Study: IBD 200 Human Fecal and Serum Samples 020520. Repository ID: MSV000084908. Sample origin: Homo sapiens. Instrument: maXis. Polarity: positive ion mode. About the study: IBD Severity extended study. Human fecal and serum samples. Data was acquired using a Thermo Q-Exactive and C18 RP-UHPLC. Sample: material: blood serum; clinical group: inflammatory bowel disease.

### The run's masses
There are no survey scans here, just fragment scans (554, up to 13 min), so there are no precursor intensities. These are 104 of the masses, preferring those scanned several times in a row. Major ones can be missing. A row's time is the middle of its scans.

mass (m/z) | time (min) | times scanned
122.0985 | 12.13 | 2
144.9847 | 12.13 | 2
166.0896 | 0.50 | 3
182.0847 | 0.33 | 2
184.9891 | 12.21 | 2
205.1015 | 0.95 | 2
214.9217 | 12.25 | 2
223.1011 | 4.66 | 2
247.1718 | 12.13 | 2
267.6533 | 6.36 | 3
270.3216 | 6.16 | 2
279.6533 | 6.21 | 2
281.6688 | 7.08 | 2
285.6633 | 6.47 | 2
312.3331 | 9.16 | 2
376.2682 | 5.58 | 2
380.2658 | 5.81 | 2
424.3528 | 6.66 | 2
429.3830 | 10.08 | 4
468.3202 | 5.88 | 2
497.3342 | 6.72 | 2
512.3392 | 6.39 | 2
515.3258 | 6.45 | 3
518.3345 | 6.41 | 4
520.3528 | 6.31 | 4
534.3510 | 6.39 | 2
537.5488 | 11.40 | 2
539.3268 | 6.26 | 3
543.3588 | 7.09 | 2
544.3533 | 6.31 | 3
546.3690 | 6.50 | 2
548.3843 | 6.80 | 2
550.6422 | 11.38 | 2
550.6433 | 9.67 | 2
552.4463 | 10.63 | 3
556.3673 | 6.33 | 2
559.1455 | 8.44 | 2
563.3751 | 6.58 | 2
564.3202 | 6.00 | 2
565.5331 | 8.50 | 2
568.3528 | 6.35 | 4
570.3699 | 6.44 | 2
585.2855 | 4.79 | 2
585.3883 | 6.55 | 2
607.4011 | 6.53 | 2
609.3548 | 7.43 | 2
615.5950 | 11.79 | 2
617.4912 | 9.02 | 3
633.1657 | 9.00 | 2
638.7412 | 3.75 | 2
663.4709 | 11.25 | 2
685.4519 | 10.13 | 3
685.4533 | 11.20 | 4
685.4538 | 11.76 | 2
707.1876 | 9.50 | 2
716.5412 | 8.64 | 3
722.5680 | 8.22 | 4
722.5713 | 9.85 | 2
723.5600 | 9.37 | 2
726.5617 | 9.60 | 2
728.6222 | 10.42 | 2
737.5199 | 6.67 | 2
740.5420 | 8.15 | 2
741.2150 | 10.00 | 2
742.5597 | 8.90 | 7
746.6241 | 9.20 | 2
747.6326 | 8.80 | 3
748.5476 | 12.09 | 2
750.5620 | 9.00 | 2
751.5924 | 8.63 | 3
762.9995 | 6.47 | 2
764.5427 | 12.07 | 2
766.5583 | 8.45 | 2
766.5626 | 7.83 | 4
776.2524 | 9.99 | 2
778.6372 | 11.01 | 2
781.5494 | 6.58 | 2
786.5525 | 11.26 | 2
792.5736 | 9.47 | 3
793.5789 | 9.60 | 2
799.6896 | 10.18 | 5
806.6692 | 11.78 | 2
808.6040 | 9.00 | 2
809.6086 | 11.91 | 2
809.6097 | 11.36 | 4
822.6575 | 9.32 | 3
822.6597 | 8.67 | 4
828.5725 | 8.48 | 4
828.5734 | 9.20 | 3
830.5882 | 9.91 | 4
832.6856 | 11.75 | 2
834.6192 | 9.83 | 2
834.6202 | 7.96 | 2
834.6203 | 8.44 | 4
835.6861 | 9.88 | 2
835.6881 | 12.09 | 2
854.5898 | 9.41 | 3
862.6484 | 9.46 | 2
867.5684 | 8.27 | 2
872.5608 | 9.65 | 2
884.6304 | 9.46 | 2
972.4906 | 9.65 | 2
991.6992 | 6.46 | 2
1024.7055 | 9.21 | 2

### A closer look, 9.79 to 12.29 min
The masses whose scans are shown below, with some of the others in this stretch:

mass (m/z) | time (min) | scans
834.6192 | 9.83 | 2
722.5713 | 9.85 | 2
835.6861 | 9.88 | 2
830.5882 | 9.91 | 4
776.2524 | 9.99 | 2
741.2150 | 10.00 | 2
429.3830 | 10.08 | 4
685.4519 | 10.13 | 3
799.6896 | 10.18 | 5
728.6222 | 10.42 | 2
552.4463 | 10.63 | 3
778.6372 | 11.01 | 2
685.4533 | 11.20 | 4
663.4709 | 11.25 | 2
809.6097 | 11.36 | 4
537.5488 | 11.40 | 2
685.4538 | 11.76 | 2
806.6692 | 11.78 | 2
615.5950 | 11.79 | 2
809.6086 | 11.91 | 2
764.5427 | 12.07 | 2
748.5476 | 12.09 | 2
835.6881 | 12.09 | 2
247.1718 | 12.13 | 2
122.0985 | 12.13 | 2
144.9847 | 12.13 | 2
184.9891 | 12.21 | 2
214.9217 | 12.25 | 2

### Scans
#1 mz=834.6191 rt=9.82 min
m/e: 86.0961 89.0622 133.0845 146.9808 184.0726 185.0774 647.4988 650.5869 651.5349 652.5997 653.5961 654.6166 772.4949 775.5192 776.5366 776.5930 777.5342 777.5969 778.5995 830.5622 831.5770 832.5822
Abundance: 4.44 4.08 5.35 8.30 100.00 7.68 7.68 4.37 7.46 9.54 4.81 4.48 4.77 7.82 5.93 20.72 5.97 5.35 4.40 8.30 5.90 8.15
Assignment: Best ion formula, uncertain: C47H90KNO6P+. This ion alone may not settle the call.
Annotated peaks:
- 86.0961 C5H12N+
- 776.5366 C43H80KNO6P+ (loss of C4H10)

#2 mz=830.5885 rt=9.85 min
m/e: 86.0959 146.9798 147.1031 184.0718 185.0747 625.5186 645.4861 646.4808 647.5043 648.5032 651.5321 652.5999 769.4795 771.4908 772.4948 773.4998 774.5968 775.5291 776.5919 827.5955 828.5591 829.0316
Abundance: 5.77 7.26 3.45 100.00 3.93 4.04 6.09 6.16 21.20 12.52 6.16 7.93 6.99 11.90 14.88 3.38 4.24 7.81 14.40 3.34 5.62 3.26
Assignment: Best ion formula, uncertain: C45H85NO10P+.
Annotated peaks:
- 86.0959 C5H12N+
- 625.5186 C34H74O7P+
- 774.5968 C43H85NO8P+ (loss of C2O2)

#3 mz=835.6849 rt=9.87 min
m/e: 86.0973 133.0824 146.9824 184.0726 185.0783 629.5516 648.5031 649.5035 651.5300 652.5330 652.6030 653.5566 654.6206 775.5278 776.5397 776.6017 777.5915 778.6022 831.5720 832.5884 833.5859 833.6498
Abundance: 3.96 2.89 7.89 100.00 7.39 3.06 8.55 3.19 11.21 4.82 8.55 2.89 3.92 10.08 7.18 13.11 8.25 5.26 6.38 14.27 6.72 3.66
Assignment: Best ion formula, uncertain: C46H96N2O8P+.
Annotated peaks:
- 146.9824 C4H4O4P+
- 648.5031 C35H71NO7P+ (loss of C11H25NO)
- 651.5300 C36H76O7P+ (loss of C10H20N2O)
- 652.6030 C44H78NO2+

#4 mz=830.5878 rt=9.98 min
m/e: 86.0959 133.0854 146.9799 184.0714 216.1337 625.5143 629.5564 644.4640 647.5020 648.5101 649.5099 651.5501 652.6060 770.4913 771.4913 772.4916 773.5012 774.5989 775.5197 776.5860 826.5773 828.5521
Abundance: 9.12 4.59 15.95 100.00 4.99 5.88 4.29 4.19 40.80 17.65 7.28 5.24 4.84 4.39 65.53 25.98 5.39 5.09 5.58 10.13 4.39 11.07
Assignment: Best ion formula, uncertain: C45H85NO10P+.
Annotated peaks:
- 86.0959 C5H12N+
- 625.5143 C34H74O7P+
- 644.4640 C35H67NO7P+ (loss of C10H18O3)
- 652.6060 C44H78NO2+
- 774.5989 C43H85NO8P+ (loss of C2O2)
- 776.5860 C42H83NO9P+ (loss of C3H2O)

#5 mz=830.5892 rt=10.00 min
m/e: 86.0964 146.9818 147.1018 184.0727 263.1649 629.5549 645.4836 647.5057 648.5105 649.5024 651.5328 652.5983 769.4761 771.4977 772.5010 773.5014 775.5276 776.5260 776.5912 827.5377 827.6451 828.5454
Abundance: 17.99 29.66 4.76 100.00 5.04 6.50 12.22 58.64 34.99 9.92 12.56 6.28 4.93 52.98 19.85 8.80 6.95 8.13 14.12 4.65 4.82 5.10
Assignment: Best ion formula, uncertain: C45H85NO10P+.
Annotated peaks:
- 86.0964 C5H12N+
- 147.1018 C7H15O3+
- 263.1649 C16H23O3+
- 629.5549 C41H73O4+
- 645.4836 C36H70O7P+ (loss of C9H15NO3)

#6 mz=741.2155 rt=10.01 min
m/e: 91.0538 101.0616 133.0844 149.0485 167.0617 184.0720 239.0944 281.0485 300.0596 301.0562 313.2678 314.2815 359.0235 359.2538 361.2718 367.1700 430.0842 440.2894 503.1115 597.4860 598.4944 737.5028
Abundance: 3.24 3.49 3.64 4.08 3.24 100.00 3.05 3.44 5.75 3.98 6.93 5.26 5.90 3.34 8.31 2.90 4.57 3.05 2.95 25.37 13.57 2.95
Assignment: Reads as siloxane background ion. A better scan would help confirm this.

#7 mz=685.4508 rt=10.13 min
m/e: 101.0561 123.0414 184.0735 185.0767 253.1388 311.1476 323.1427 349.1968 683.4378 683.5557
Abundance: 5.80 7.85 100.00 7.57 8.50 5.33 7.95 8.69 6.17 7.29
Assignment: Tentatively the lipid PC 28:5 (C36H62NO8P, [M+NH4]+). A better scan would help confirm this.
Annotated peaks:
- 123.0414 C2H7N2O4+

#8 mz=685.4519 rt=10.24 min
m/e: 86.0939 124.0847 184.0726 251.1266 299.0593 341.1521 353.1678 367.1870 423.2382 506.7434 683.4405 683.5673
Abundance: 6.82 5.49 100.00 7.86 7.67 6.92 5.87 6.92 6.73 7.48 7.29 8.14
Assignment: Tentatively the lipid PC 28:5 (C36H62NO8P, [M+NH4]+). A better scan would help confirm this.
Annotated peaks:
- 251.1266 C14H19O4+

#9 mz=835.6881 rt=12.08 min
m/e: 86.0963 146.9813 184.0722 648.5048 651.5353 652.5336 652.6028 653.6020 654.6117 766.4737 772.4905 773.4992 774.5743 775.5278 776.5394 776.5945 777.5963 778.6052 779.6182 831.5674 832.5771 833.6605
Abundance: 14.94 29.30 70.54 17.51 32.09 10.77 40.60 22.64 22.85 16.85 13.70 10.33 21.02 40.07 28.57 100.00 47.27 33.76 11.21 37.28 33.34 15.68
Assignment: Best ion formula, uncertain: C46H96N2O8P+.

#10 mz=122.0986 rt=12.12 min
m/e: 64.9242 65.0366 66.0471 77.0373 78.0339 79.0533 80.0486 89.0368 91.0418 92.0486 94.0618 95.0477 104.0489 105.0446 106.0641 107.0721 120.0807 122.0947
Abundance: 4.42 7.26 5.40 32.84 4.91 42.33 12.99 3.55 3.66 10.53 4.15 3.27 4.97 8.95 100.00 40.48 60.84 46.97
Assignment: C8H12N+; most likely C8H11N as [M+H]+. No structure assigned.
Annotated peaks:
- 65.0366 C5H5+ (loss of C3H7N)
- 77.0373 C6H5+ (loss of C2H7N)
- 78.0339 C5H4N+ (loss of C3H8)
- 79.0533 C6H7+ (loss of C2H5N)
- 80.0486 C5H6N+ (loss of C3H6)
- 92.0486 C6H6N+ (loss of C2H6)
- 106.0641 C7H8N+ (loss of CH4)
- 122.0947 C8H12N+ (precursor)
Possible structures for C8H11N [M+H]+ (probability):
- 2,4,6-Trimethylpyridine, Cc1cc(C)nc(C)c1 0.25
- 2,4-Dimethylaniline, Cc1ccc(N)c(C)c1 0.07
- N,N-Dimethylaniline, CN(C)c1ccccc1 0.04
- none of these 0.64

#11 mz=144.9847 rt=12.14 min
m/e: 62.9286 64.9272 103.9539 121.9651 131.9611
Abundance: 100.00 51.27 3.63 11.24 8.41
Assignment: Reads as inorganic or metal-containing ion.

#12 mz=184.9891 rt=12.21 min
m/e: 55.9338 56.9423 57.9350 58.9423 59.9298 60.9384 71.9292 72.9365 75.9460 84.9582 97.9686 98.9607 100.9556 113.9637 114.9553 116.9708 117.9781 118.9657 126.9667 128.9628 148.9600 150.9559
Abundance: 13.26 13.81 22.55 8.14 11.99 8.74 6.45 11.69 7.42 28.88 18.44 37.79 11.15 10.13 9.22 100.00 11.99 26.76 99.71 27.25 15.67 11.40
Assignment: Reads as inorganic or metal-containing ion.

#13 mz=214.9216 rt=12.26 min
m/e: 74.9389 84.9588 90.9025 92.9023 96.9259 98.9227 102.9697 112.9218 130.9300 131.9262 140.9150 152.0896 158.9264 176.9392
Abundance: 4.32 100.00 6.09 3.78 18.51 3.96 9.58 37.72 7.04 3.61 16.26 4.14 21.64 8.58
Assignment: Reads as inorganic or metal-containing ion.

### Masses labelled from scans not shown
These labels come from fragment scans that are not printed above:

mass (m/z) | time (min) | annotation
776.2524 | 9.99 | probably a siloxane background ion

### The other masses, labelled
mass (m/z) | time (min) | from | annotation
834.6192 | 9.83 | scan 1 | tentatively C47H90KNO6P+
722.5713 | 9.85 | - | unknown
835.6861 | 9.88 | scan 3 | tentatively C46H96N2O8P+
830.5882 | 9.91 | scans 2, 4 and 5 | tentatively C45H85NO10P+
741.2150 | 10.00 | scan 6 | probably a siloxane background ion
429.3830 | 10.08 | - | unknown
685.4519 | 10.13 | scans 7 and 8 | tentatively PC 28:5, C36H62NO8P [M+NH4]+
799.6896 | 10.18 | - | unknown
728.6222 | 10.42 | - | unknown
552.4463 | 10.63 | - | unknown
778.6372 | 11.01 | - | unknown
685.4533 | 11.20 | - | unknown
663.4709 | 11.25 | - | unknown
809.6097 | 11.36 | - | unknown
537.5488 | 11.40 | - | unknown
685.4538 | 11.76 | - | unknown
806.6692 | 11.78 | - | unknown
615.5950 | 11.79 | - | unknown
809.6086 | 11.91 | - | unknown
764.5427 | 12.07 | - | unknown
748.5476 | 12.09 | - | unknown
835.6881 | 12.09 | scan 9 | tentatively C46H96N2O8P+
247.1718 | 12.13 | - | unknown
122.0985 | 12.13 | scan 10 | probably C8H11N [M+H]+
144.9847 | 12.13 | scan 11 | probably an inorganic or metal-containing ion
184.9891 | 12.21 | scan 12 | probably an inorganic or metal-containing ion
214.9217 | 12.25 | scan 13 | probably an inorganic or metal-containing ion